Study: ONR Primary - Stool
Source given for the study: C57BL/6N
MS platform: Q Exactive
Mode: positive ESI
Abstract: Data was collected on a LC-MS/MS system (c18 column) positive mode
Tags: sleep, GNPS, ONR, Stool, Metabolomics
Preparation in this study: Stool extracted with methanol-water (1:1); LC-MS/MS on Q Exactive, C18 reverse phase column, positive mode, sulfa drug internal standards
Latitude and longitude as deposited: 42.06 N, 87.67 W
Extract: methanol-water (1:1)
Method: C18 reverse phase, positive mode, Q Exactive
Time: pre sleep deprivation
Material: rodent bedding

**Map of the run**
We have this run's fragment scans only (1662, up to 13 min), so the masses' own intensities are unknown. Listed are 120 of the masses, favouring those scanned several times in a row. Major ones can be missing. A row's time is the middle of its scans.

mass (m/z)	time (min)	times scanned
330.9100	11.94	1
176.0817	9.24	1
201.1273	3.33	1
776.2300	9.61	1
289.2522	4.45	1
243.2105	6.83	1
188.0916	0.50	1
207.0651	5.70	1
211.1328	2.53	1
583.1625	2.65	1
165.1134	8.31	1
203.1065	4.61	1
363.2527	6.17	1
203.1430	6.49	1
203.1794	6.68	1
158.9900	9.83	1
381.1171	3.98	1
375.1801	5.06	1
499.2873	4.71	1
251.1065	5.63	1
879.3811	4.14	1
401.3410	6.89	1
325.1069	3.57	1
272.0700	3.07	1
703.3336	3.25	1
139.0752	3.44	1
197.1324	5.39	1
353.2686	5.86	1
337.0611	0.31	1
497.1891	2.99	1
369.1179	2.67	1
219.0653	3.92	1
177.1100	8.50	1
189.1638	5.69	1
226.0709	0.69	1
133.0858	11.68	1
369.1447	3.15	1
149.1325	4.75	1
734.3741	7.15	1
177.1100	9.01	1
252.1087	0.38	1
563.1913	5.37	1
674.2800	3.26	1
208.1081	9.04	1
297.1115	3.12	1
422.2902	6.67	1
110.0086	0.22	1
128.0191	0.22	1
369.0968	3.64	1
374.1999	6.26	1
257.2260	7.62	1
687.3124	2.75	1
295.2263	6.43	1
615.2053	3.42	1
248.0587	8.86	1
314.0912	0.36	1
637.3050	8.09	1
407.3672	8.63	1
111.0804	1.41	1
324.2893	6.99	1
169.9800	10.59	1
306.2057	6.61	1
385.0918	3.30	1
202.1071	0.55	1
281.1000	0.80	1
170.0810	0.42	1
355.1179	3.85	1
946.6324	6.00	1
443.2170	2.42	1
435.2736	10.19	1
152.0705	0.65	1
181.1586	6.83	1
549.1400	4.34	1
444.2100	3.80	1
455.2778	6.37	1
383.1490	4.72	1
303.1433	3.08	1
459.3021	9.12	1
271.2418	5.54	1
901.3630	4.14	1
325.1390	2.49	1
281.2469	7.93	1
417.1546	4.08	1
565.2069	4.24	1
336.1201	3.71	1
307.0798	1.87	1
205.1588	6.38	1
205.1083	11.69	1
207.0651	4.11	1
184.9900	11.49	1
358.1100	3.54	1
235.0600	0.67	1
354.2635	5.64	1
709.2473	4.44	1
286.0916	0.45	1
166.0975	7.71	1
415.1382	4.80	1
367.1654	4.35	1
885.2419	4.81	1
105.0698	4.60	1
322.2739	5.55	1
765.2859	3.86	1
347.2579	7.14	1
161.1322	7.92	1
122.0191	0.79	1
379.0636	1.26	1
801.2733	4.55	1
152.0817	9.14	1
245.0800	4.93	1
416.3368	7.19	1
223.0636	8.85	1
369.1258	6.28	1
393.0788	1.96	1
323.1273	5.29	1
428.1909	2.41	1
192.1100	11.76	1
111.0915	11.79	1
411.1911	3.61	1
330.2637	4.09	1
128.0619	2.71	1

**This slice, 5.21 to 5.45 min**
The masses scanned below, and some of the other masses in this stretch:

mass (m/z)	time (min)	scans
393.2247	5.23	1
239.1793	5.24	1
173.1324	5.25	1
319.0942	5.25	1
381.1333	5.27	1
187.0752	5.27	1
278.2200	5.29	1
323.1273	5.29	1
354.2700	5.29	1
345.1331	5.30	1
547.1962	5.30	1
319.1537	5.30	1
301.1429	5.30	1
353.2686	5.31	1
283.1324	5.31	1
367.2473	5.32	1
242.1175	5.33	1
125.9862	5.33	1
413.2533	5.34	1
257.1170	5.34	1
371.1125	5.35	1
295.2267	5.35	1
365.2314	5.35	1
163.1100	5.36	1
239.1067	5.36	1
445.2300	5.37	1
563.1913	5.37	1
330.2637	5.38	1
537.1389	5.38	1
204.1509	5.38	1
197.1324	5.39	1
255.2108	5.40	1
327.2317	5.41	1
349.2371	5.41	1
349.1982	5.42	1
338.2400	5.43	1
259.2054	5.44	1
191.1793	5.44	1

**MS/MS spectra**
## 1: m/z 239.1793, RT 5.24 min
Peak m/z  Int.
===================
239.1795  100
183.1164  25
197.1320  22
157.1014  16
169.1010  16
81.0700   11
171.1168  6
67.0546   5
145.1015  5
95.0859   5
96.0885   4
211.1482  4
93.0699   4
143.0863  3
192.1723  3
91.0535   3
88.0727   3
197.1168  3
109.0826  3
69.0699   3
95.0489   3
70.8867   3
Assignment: The ion is C18H23+. (p = 1.00).
Assigned peaks:
  m/z 67.0546 C5H7+ loss of C13H16
  m/z 69.0699 C5H9+ loss of C13H14
  m/z 81.0700 C6H9+ loss of C12H14
  m/z 91.0535 C7H7+ loss of C11H16
  m/z 93.0699 C7H9+ loss of C11H14
  m/z 95.0859 C7H11+ loss of C11H12
  m/z 143.0863 C11H11+ loss of C7H12
  m/z 145.1015 C11H13+ loss of C7H10
  m/z 157.1014 C12H13+ loss of C6H10
  m/z 169.1010 C13H13+ loss of C5H10
  m/z 171.1168 C13H15+ loss of C5H8
  m/z 183.1164 C14H15+ loss of C4H8
  m/z 197.1320 C15H17+ loss of C3H6
  m/z 211.1482 C16H19+ loss of C2H4
  m/z 239.1795 precursor
Structure candidates for C18H24O [M+H-H2O]+, most likely first:
  8% CC12CCCC1c1ccc3c(c1CC2)CCC(O)C3
  8% CC12CCc3c(ccc4c3CCCC4)C1CCC2O
  84% none of these

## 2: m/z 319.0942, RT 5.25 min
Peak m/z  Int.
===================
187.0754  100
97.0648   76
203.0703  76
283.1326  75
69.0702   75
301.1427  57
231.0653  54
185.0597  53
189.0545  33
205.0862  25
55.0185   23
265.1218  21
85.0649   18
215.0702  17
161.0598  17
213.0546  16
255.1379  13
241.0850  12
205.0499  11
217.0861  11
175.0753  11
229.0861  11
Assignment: Best ion formula, uncertain: C15H20KO5+. (p = 0.53).
Assigned peaks:
  m/z 55.0185 C3H3O+
  m/z 69.0702 C5H9+
  m/z 85.0649 C5H9O+
  m/z 97.0648 C6H9O+
  m/z 161.0598 C10H9O2+ loss of C5H11KO3
  m/z 175.0753 C11H11O2+ loss of C4H9KO3
  m/z 185.0597 C12H9O2+
  m/z 187.0754 C12H11O2+
  m/z 189.0545 C11H9O3+
  m/z 203.0703 C12H11O3+
  m/z 205.0499 C11H9O4+
  m/z 205.0862 C12H13O3+ loss of C3H7KO2
  m/z 215.0702 C13H11O3+
  m/z 217.0861 C13H13O3+
  m/z 229.0861 C14H13O3+

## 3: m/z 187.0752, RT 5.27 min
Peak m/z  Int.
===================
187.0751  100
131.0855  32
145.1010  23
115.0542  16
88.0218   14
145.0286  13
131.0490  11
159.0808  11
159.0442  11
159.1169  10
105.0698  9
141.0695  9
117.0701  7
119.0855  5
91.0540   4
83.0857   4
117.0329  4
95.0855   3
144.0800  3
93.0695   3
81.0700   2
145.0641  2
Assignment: The ion is C12H11O2+. (p = 0.97).
Assigned peaks:
  m/z 91.0540 C7H7+ loss of C5H4O2
  m/z 105.0698 C8H9+ loss of C4H2O2
  m/z 115.0542 C9H7+ loss of C3H4O2
  m/z 117.0329 C8H5O+ loss of C4H6O
  m/z 117.0701 C9H9+ loss of C3H2O2
  m/z 131.0490 C9H7O+ loss of C3H4O
  m/z 131.0855 C10H11+ loss of C2O2
  m/z 141.0695 C11H9+ loss of CH2O2
  m/z 145.0286 C9H5O2+ loss of C3H6
  m/z 145.0641 C10H9O+ loss of C2H2O
  m/z 159.0442 C10H7O2+ loss of C2H4
  m/z 159.0808 C11H11O+ loss of CO
  m/z 187.0751 precursor

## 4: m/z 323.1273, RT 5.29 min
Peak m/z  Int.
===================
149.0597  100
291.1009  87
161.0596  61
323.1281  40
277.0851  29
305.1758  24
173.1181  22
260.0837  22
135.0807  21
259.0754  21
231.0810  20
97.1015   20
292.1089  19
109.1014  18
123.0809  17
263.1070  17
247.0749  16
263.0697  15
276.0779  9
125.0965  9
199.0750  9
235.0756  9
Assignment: The ion is C20H19O4+. (p = 0.99).
Assigned peaks:
  m/z 109.1014 C8H13+
  m/z 123.0809 C8H11O+
  m/z 125.0965 C8H13O+ loss of C12H6O3
  m/z 135.0807 C9H11O+ loss of C11H8O3
  m/z 149.0597 C9H9O2+ loss of C11H10O2
  m/z 161.0596 C10H9O2+ loss of C10H10O2
  m/z 199.0750 C13H11O2+ loss of C7H8O2
  m/z 231.0810 C17H11O+ loss of C3H8O3
  m/z 235.0756 C16H11O2+ loss of C4H8O2
  m/z 247.0749 C17H11O2+ loss of C3H8O2
  m/z 259.0754 C18H11O2+
  m/z 260.0837 C18H12O2+•
  m/z 263.0697 C17H11O3+ loss of C3H8O
  m/z 263.1070 C18H15O2+ loss of C2H4O2
  m/z 277.0851 C18H13O3+ loss of C2H6O
  m/z 291.1009 C19H15O3+ loss of CH4O
  m/z 292.1089 C19H16O3+•
  m/z 323.1281 precursor

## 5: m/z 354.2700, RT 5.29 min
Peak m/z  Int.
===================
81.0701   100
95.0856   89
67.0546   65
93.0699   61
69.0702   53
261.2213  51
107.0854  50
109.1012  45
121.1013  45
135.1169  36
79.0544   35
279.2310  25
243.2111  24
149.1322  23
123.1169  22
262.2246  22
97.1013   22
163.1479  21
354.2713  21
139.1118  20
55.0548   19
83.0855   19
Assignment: Small ions: 149.1322 C11H17+, 139.1118 C9H15O+, 135.1169 C10H15+, 123.1169 C9H15+, 121.1013 C9H13+, 109.1012 C8H13+, 107.0854 C8H11+, 97.1013 C7H13+, 95.0856 C7H11+, 93.0699 C7H9+, 83.0855 C6H11+, 81.0701 C6H9+, 79.0544 C6H7+, 69.0702 C5H9+, 67.0546 C5H7+.

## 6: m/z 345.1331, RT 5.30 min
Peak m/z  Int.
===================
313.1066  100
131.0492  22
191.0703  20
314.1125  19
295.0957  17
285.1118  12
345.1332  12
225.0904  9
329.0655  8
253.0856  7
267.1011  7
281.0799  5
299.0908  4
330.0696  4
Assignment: The ion is C19H21O6+. (p = 0.99).
Assigned peaks:
  m/z 131.0492 C9H7O+
  m/z 191.0703 C11H11O3+ loss of C8H10O3
  m/z 225.0904 C15H13O2+ loss of C4H8O4
  m/z 253.0856 C16H13O3+ loss of C3H8O3
  m/z 267.1011 C17H15O3+ loss of C2H6O3
  m/z 281.0799 C17H13O4+
  m/z 285.1118 C17H17O4+ loss of C2H4O2
  m/z 295.0957 C18H15O4+
  m/z 299.0908 C17H15O5+ loss of C2H6O
  m/z 313.1066 C18H17O5+ loss of CH4O
  m/z 345.1332 precursor

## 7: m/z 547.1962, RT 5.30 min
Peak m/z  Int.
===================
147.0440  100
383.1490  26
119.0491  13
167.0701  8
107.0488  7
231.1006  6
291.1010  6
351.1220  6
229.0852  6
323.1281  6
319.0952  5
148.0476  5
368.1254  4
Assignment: C31H31O9+; most likely C31H30O9 as [M+H]+. No structure assigned. (p = 0.75).
Assigned peaks:
  m/z 107.0488 C7H7O+
  m/z 119.0491 C8H7O+
  m/z 147.0440 C9H7O2+
  m/z 167.0701 C9H11O3+
  m/z 229.0852 C14H13O3+
  m/z 231.1006 C14H15O3+
  m/z 291.1010 C19H15O3+
  m/z 323.1281 C20H19O4+
  m/z 351.1220 C21H19O5+ loss of C10H12O4
  m/z 383.1490 C22H23O6+ loss of C9H8O3

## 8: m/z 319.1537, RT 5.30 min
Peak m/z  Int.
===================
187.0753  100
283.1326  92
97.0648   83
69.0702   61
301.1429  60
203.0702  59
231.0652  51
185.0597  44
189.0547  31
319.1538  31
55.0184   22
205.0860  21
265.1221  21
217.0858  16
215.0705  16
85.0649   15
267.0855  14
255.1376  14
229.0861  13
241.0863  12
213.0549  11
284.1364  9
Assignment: C18H23O5+; most likely C18H22O5 as [M+H]+. No structure assigned. (p = 0.93).
Assigned peaks:
  m/z 55.0184 C3H3O+
  m/z 69.0702 C5H9+
  m/z 85.0649 C5H9O+
  m/z 97.0648 C6H9O+
  m/z 185.0597 C12H9O2+ loss of C6H14O3
  m/z 187.0753 C12H11O2+ loss of C6H12O3
  m/z 189.0547 C11H9O3+ loss of C7H14O2
  m/z 203.0702 C12H11O3+ loss of C6H12O2
  m/z 205.0860 C12H13O3+ loss of C6H10O2
  m/z 215.0705 C13H11O3+ loss of C5H12O2
  m/z 217.0858 C13H13O3+ loss of C5H10O2
  m/z 229.0861 C14H13O3+ loss of C4H10O2
  m/z 231.0652 C13H11O4+ loss of C5H12O
  m/z 241.0863 C15H13O3+
  m/z 255.1376 C17H19O2+ loss of CH2O2 + H2O
  m/z 265.1221 C18H17O2+ loss of 3 H2O
  m/z 283.1326 C18H19O3+ loss of 2 H2O
  m/z 301.1429 C18H21O4+ loss of H2O
  m/z 319.1538 precursor
Structure candidates for C18H22O5 [M+H]+, most likely first:
  23% Zearalenone, CC1CCCC(=O)CCCC=Cc2cc(O)cc(O)c2C(=O)O1
  22% CC1CCCC(=O)CCCC=Cc2c(O)cc(O)cc2C(=O)O1
  3% CC1CCCC(=O)CCCC=Cc2cc(O)c(O)cc2C(=O)O1
  52% none of these

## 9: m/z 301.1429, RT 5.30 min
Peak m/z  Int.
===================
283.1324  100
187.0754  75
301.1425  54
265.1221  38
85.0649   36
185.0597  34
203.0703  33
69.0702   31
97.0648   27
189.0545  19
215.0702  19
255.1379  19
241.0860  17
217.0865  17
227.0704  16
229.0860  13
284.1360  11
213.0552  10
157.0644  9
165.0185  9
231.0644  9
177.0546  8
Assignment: Comes out with scan 8, and the two masses fit one molecule, C18H22O5, as [M+H]+ there and [M+H-H2O]+ here. The ion is then C18H21O4+.
Assigned peaks:
  m/z 69.0702 C5H9+
  m/z 85.0649 C5H9O+
  m/z 97.0648 C6H9O+
  m/z 157.0644 C11H9O+ loss of C7H12O3
  m/z 165.0185 C8H5O4+ loss of C10H16
  m/z 177.0546 C10H9O3+ loss of C8H12O
  m/z 185.0597 C12H9O2+ loss of C6H12O2
  m/z 187.0754 C12H11O2+ loss of C6H10O2
  m/z 189.0545 C11H9O3+ loss of C7H12O
  m/z 203.0703 C12H11O3+ loss of C6H10O
  m/z 213.0552 C13H9O3+ loss of C5H12O
  m/z 215.0702 C13H11O3+ loss of C5H10O
  m/z 217.0865 C13H13O3+ loss of C5H8O
  m/z 227.0704 C14H11O3+ loss of C4H10O
  m/z 229.0860 C14H13O3+ loss of C4H8O
  m/z 231.0644 C13H11O4+ loss of C5H10
  m/z 241.0860 C15H13O3+ loss of C3H8O
  m/z 255.1379 C17H19O2+ loss of CH2O2
  m/z 265.1221 C18H17O2+ loss of 2 H2O
  m/z 283.1324 C18H19O3+ loss of H2O
  m/z 301.1425 precursor

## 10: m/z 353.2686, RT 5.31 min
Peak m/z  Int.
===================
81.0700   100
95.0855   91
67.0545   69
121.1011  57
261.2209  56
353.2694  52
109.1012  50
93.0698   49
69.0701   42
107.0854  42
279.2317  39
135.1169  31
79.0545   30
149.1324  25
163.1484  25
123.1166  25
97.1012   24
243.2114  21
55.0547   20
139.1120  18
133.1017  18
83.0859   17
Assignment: [M+H]+ of MG 18:3, C21H36O4. (p = 0.93).
Assigned peaks:
  m/z 55.0547 C4H7+
  m/z 67.0545 C5H7+
  m/z 69.0701 C5H9+
  m/z 79.0545 C6H7+
  m/z 81.0700 C6H9+
  m/z 83.0859 C6H11+
  m/z 93.0698 C7H9+
  m/z 95.0855 C7H11+
  m/z 97.1012 C7H13+
  m/z 107.0854 C8H11+
  m/z 109.1012 C8H13+
  m/z 121.1011 C9H13+
  m/z 123.1166 C9H15+
  m/z 133.1017 C10H13+
  m/z 135.1169 C10H15+
  m/z 139.1120 C9H15O+
  m/z 149.1324 C11H17+
  m/z 163.1484 C12H19+ loss of C9H18O4
  m/z 243.2114 C18H27+
  m/z 261.2209 C18H29O+ loss of C3H8O3
  m/z 279.2317 C18H31O2+ loss of C3H6O2
  m/z 353.2694 precursor

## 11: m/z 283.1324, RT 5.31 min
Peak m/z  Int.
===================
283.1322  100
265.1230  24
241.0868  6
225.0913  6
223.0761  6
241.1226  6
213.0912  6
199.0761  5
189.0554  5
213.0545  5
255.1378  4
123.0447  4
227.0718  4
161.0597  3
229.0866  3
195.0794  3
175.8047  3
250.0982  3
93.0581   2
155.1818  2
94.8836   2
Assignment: Elutes with scan 8, and together they fit one molecule, C18H22O5, as [M+H]+ there and [M+H-2H2O]+ here. So this ion is probably C18H19O3+.
Assigned peaks:
  m/z 123.0447 C7H7O2+ loss of C11H12O
  m/z 161.0597 C10H9O2+ loss of C8H10O
  m/z 189.0554 C11H9O3+ loss of C7H10
  m/z 195.0794 C14H11O+ loss of C4H8O2
  m/z 199.0761 C13H11O2+ loss of C5H8O
  m/z 213.0545 C13H9O3+ loss of C5H10
  m/z 213.0912 C14H13O2+ loss of C4H6O
  m/z 223.0761 C15H11O2+ loss of C3H8O
  m/z 225.0913 C15H13O2+ loss of C3H6O
  m/z 229.0866 C14H13O3+ loss of C4H6
  m/z 241.0868 C15H13O3+ loss of C3H6
  m/z 241.1226 C16H17O2+ loss of C2H2O
  m/z 250.0982 C17H14O2+•
  m/z 255.1378 C17H19O2+ loss of CO
  m/z 265.1230 C18H17O2+ loss of H2O
  m/z 283.1322 precursor
Structure candidates, most likely first:
  37% CC1CCC23c4c5ccc(O)c4OC2C(=O)CCC3(O)C1C5 as [M+H-H2O]+
  22% CC12C=CC(=O)C3Oc4c(O)ccc5c4C31CCCC2C5 as [M+H]+
  8% CC1CCC2Cc3ccc(O)c4c3C13C(O4)C(=O)CCC23O as [M+H-H2O]+
  8% CC1CC2CC34c5c2ccc(O)c5OC3C(=O)C=CC14C as [M+H]+
  25% none of these

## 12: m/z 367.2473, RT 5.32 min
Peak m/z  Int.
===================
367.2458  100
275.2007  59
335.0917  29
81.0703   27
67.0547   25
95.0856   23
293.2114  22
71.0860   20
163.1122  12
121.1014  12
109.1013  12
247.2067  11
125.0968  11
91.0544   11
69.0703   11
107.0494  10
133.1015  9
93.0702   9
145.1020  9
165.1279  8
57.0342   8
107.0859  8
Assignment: The ion is C21H35O5+. (p = 0.99).
Assigned peaks:
  m/z 57.0342 C3H5O+
  m/z 67.0547 C5H7+
  m/z 69.0703 C5H9+
  m/z 71.0860 C5H11+
  m/z 81.0703 C6H9+
  m/z 91.0544 C7H7+
  m/z 93.0702 C7H9+
  m/z 95.0856 C7H11+
  m/z 107.0494 C7H7O+
  m/z 107.0859 C8H11+
  m/z 109.1013 C8H13+
  m/z 121.1014 C9H13+
  m/z 125.0968 C8H13O+
  m/z 133.1015 C10H13+
  m/z 145.1020 C11H13+
  m/z 163.1122 C11H15O+
  m/z 165.1279 C11H17O+
  m/z 275.2007 C18H27O2+ loss of C3H8O3
  m/z 293.2114 C18H29O3+ loss of C3H6O2
  m/z 367.2458 precursor

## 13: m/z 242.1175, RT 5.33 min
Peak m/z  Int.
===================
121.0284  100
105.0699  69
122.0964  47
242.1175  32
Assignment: C15H16NO2+; most likely C15H15NO2 as [M+H]+. No structure assigned. (p = 1.00). Likely class: Benzene and substituted derivatives.
Assigned peaks:
  m/z 105.0699 C8H9+ loss of C7H7NO2
  m/z 121.0284 C7H5O2+ loss of C8H11N
  m/z 122.0964 C8H12N+ loss of C7H4O2
  m/z 242.1175 precursor
Structure candidates for C15H15NO2 [M+H]+, most likely first:
  48% 2-hydroxy-N-(2-phenylethyl)benzamide, O=C(NCCc1ccccc1)c1ccccc1O
  5% O=C1C=CC(=C(O)NCCc2ccccc2)C=C1 (in silico)
  47% none of these

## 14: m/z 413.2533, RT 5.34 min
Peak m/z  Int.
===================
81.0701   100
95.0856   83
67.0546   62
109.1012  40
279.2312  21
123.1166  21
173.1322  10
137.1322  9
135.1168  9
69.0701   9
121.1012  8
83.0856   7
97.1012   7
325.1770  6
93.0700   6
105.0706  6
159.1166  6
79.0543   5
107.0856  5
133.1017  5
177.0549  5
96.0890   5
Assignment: C22H37O7+; most likely C22H36O7 as [M+H]+. No structure assigned. (p = 0.95).
Assigned peaks:
  m/z 67.0546 C5H7+
  m/z 69.0701 C5H9+
  m/z 79.0543 C6H7+
  m/z 81.0701 C6H9+
  m/z 83.0856 C6H11+
  m/z 93.0700 C7H9+
  m/z 95.0856 C7H11+
  m/z 97.1012 C7H13+
  m/z 105.0706 C8H9+
  m/z 107.0856 C8H11+
  m/z 109.1012 C8H13+
  m/z 121.1012 C9H13+
  m/z 123.1166 C9H15+
  m/z 133.1017 C10H13+
  m/z 135.1168 C10H15+
  m/z 137.1322 C10H17+
  m/z 159.1166 C12H15+
  m/z 173.1322 C13H17+
  m/z 177.0549 C10H9O3+
  m/z 279.2312 C18H31O2+ loss of C4H6O5

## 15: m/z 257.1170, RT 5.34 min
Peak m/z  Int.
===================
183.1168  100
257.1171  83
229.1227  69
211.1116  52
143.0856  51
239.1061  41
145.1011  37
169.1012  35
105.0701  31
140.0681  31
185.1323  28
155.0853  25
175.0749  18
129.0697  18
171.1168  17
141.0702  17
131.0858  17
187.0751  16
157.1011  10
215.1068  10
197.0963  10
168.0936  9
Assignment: The ion is C16H17O3+. (p = 0.99).
Assigned peaks:
  m/z 105.0701 C8H9+ loss of C8H8O3
  m/z 129.0697 C10H9+ loss of C6H8O3
  m/z 131.0858 C10H11+ loss of C6H6O3
  m/z 141.0702 C11H9+ loss of C5H8O3
  m/z 143.0856 C11H11+ loss of C5H6O3
  m/z 145.1011 C11H13+ loss of C5H4O3
  m/z 155.0853 C12H11+ loss of C4H6O3
  m/z 157.1011 C12H13+ loss of C4H4O3
  m/z 169.1012 C13H13+ loss of C3H4O3
  m/z 171.1168 C13H15+ loss of C3H2O3
  m/z 175.0749 C11H11O2+ loss of C5H6O
  m/z 183.1168 C14H15+ loss of C2H2O3
  m/z 185.1323 C14H17+ loss of C2O3
  m/z 187.0751 C12H11O2+ loss of C4H6O
  m/z 197.0963 C14H13O+ loss of C2H4O2
  m/z 211.1116 C15H15O+ loss of CH2O2
  m/z 215.1068 C14H15O2+ loss of C2H2O
  m/z 229.1227 C15H17O2+ loss of CO
  m/z 239.1061 C16H15O2+ loss of H2O
  m/z 257.1171 precursor

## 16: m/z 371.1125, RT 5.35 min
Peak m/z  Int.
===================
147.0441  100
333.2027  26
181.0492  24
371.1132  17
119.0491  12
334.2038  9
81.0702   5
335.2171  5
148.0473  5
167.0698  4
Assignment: C20H19O7+; most likely C20H18O7 as [M+H]+. No structure assigned. (p = 0.72).
Assigned peaks:
  m/z 81.0702 C6H9+
  m/z 119.0491 C8H7O+
  m/z 147.0441 C9H7O2+
  m/z 167.0698 C9H11O3+
  m/z 181.0492 C9H9O4+ loss of C11H10O3
  m/z 371.1132 precursor
Structure candidates for C20H18O7 [M+H]+, most likely first:
  11% COc1cc(C=CC(=O)OC(=O)C=Cc2ccc(O)cc2)cc(OC)c1O
  5% COc1cc(C=CC(=O)Oc2ccc(C=CC(=O)O)cc2)cc(OC)c1O (in silico)
  3% COc1cc(C=CC(=O)O)cc(OC)c1OC(=O)C=Cc1ccc(O)cc1 (in silico)
  81% none of these

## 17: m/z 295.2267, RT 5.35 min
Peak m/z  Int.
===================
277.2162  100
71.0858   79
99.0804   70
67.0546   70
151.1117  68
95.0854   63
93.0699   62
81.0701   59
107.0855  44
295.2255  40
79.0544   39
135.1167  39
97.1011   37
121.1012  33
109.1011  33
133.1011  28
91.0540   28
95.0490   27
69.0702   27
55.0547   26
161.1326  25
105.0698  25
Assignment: The ion is C18H31O3+. (p = 1.00).
Assigned peaks:
  m/z 55.0547 C4H7+
  m/z 67.0546 C5H7+
  m/z 69.0702 C5H9+
  m/z 71.0858 C5H11+
  m/z 79.0544 C6H7+
  m/z 81.0701 C6H9+
  m/z 91.0540 C7H7+
  m/z 93.0699 C7H9+
  m/z 95.0490 C6H7O+
  m/z 95.0854 C7H11+
  m/z 97.1011 C7H13+ loss of C11H18O3
  m/z 99.0804 C6H11O+ loss of C12H20O2
  m/z 105.0698 C8H9+ loss of C10H22O3
  m/z 107.0855 C8H11+ loss of C10H20O3
  m/z 109.1011 C8H13+ loss of C10H18O3
  m/z 121.1012 C9H13+ loss of C9H18O3
  m/z 133.1011 C10H13+ loss of C8H18O3
  m/z 135.1167 C10H15+ loss of C8H16O3
  m/z 151.1117 C10H15O+ loss of C8H16O2
  m/z 161.1326 C12H17+ loss of C6H14O3
  m/z 277.2162 C18H29O2+ loss of H2O
  m/z 295.2255 precursor

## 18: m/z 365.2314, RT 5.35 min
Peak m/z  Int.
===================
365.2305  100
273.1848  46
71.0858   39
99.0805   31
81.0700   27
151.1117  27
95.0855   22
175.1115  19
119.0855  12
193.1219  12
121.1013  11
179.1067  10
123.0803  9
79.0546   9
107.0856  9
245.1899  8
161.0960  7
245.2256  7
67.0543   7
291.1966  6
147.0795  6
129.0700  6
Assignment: Best ion formula, uncertain: C21H33O5+. A better scan would help confirm this. (p = 0.69).
Assigned peaks:
  m/z 67.0543 C5H7+
  m/z 71.0858 C5H11+
  m/z 79.0546 C6H7+
  m/z 81.0700 C6H9+
  m/z 95.0855 C7H11+
  m/z 99.0805 C6H11O+
  m/z 107.0856 C8H11+
  m/z 119.0855 C9H11+
  m/z 121.1013 C9H13+
  m/z 123.0803 C8H11O+
  m/z 129.0700 C10H9+
  m/z 147.0795 C10H11O+
  m/z 151.1117 C10H15O+
  m/z 161.0960 C11H13O+
  m/z 175.1115 C12H15O+ loss of C9H18O4
  m/z 179.1067 C11H15O2+ loss of C10H18O3
  m/z 193.1219 C12H17O2+ loss of C9H16O3
  m/z 245.1899 C17H25O+ loss of C4H8O4
  m/z 245.2256 C18H29+ loss of C3H4O5
  m/z 273.1848 C18H25O2+ loss of C3H8O3
  m/z 365.2305 precursor

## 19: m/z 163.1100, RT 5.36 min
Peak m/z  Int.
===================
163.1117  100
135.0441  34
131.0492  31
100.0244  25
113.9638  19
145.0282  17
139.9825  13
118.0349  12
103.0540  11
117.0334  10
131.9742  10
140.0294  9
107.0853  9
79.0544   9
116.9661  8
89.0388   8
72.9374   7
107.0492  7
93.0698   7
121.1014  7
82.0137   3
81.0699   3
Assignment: Small ions: 121.1014 C9H13+, 107.0853 C8H11+, 107.0492 C7H7O+, 103.0540 C8H7+, 93.0698 C7H9+, 89.0388 C7H5+, 81.0699 C6H9+, 79.0544 C6H7+.

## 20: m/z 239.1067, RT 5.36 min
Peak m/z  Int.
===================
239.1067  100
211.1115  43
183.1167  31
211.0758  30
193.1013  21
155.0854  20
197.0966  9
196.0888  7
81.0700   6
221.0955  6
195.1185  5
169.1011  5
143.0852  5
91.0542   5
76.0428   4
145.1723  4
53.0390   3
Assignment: The ion is C16H15O2+. (p = 0.98).
Assigned peaks:
  m/z 53.0390 C4H5+ loss of C12H10O2
  m/z 81.0700 C6H9+ loss of C10H6O2
  m/z 91.0542 C7H7+ loss of C9H8O2
  m/z 143.0852 C11H11+ loss of C5H4O2
  m/z 155.0854 C12H11+ loss of C4H4O2
  m/z 169.1011 C13H13+ loss of C3H2O2
  m/z 183.1167 C14H15+ loss of C2O2
  m/z 193.1013 C15H13+ loss of CH2O2
  m/z 196.0888 C14H12O+•
  m/z 197.0966 C14H13O+ loss of C2H2O
  m/z 211.0758 C14H11O2+ loss of C2H4
  m/z 211.1115 C15H15O+ loss of CO
  m/z 221.0955 C16H13O+ loss of H2O
  m/z 239.1067 precursor

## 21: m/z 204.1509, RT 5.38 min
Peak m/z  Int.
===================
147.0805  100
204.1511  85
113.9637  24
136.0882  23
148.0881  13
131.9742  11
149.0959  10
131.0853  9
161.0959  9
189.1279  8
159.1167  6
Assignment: Mass differences fit C4H8 to 148.0881, C5H8 to 136.0882. Small ions: 159.1167 C12H15+, 149.0959 C10H13O+, 131.0853 C10H11+.

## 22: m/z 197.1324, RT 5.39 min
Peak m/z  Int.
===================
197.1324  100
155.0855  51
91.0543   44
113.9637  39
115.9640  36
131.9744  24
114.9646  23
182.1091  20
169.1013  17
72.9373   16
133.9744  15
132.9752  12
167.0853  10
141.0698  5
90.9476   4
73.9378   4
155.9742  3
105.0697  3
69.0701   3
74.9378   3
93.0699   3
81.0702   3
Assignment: Best ion formula, uncertain: C15H17+. The call may need more than this one scan.

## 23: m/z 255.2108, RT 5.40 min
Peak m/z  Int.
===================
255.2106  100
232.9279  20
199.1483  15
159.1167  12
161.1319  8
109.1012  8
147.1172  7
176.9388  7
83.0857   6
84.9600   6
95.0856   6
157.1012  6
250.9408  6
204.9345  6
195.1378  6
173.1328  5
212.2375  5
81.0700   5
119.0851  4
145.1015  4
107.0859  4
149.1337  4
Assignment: The ion is C19H27+. (p = 0.96).
Assigned peaks:
  m/z 81.0700 C6H9+ loss of C13H18
  m/z 83.0857 C6H11+ loss of C13H16
  m/z 95.0856 C7H11+ loss of C12H16
  m/z 107.0859 C8H11+ loss of C11H16
  m/z 109.1012 C8H13+ loss of C11H14
  m/z 119.0851 C9H11+ loss of C10H16
  m/z 145.1015 C11H13+ loss of C8H14
  m/z 147.1172 C11H15+ loss of C8H12
  m/z 157.1012 C12H13+ loss of C7H14
  m/z 159.1167 C12H15+ loss of C7H12
  m/z 161.1319 C12H17+ loss of C7H10
  m/z 173.1328 C13H17+ loss of C6H10
  m/z 199.1483 C15H19+ loss of C4H8
  m/z 255.2106 precursor
Structure candidates, most likely first:
  27% Androsterone, CC12CCC3C(CCC4CC(O)CCC43C)C1CCC2=O as [M+H-2H2O]+
  16% CC12C=CCC1C1C(O)CC3CC(O)CCC3(C)C1CC2 as [M+H-2H2O]+
  4% CC12CCCCC1=CC=C1C2=CCC2(C)CCCC12 as [M+H]+
  3% Cetadiol, CC12CCC3C(CC=C4CC(O)CCC43C)C1CC(O)C2 as [M+H-2H2O]+
  50% none of these

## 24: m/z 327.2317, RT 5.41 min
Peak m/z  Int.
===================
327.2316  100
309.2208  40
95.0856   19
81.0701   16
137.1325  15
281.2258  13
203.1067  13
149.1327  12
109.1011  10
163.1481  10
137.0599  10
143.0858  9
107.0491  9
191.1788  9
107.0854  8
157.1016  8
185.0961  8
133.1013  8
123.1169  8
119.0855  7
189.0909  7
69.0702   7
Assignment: The ion is C22H31O2+. (p = 0.99).
Assigned peaks:
  m/z 69.0702 C5H9+
  m/z 81.0701 C6H9+
  m/z 95.0856 C7H11+
  m/z 107.0491 C7H7O+
  m/z 107.0854 C8H11+
  m/z 109.1011 C8H13+
  m/z 119.0855 C9H11+
  m/z 123.1169 C9H15+
  m/z 133.1013 C10H13+ loss of C12H18O2
  m/z 137.0599 C8H9O2+ loss of C14H22
  m/z 137.1325 C10H17+ loss of C12H14O2
  m/z 143.0858 C11H11+ loss of C11H20O2
  m/z 149.1327 C11H17+ loss of C11H14O2
  m/z 157.1016 C12H13+ loss of C10H18O2
  m/z 163.1481 C12H19+ loss of C10H12O2
  m/z 185.0961 C13H13O+ loss of C9H18O
  m/z 189.0909 C12H13O2+ loss of C10H18
  m/z 191.1788 C14H23+ loss of C8H8O2
  m/z 203.1067 C13H15O2+ loss of C9H16
  m/z 281.2258 C21H29+ loss of CH2O2
  m/z 309.2208 C22H29O+ loss of H2O
  m/z 327.2316 precursor

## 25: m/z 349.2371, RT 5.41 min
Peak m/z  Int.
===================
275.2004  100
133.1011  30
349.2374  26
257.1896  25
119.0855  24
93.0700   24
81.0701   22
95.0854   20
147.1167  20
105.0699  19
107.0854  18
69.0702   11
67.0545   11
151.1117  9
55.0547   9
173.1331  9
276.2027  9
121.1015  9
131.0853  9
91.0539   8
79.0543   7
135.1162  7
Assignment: The ion is C21H33O4+. (p = 1.00).
Assigned peaks:
  m/z 55.0547 C4H7+
  m/z 67.0545 C5H7+
  m/z 69.0702 C5H9+
  m/z 79.0543 C6H7+
  m/z 81.0701 C6H9+
  m/z 91.0539 C7H7+
  m/z 93.0700 C7H9+
  m/z 95.0854 C7H11+
  m/z 105.0699 C8H9+
  m/z 107.0854 C8H11+
  m/z 119.0855 C9H11+
  m/z 121.1015 C9H13+
  m/z 131.0853 C10H11+
  m/z 133.1011 C10H13+
  m/z 135.1162 C10H15+
  m/z 147.1167 C11H15+
  m/z 151.1117 C10H15O+ loss of C11H18O3
  m/z 173.1331 C13H17+ loss of C8H16O4
  m/z 257.1896 C18H25O+ loss of C3H8O3
  m/z 275.2004 C18H27O2+ loss of C3H6O2
  m/z 349.2374 precursor
Structure candidates for C21H34O5 [M+H-H2O]+, most likely first:
  38% CCC=CCC1C(=O)C=CC1CCCCCCCC(=O)OCC(O)CO
  62% none of these

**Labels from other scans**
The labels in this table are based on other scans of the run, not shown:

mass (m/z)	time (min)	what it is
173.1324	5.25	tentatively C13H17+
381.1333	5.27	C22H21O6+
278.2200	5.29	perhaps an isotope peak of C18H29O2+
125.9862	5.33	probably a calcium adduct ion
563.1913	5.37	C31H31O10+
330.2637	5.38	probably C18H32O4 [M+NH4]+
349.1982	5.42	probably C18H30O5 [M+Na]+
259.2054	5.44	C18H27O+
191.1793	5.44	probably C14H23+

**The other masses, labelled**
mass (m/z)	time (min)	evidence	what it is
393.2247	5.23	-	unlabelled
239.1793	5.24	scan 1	C18H23+
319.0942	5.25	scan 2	tentatively C15H20KO5+
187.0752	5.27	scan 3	C12H11O2+
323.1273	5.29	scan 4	C20H19O4+
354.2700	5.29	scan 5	unlabelled
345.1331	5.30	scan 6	C19H21O6+
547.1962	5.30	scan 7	probably C31H30O9 [M+H]+
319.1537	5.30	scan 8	probably C18H22O5 [M+H]+
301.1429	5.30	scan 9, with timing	probably [M+H-H2O]+ of the molecule that gives 319.1537 (C18H22O5)
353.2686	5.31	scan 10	MG 18:3, C21H36O4 [M+H]+
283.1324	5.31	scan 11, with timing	probably [M+H-2H2O]+ of the molecule that gives 319.1537 (C18H22O5)
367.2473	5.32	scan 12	C21H35O5+
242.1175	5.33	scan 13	probably C15H15NO2 [M+H]+
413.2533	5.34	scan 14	probably C22H36O7 [M+H]+
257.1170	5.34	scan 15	C16H17O3+
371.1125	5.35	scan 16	probably C20H18O7 [M+H]+
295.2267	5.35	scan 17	C18H31O3+
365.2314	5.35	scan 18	tentatively C21H33O5+
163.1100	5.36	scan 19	unlabelled
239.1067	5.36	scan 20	C16H15O2+
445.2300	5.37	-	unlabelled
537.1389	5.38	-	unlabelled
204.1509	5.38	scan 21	unlabelled
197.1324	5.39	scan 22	tentatively C15H17+
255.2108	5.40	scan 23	C19H27+
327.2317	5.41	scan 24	C22H31O2+
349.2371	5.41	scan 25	C21H33O4+
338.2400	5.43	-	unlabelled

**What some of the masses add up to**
- At 5.30 min, 3 masses probably come from one molecule, C18H22O5: 319.1537 [M+H]+, 301.1429 [M+H-H2O]+ and 283.1324 [M+H-2H2O]+.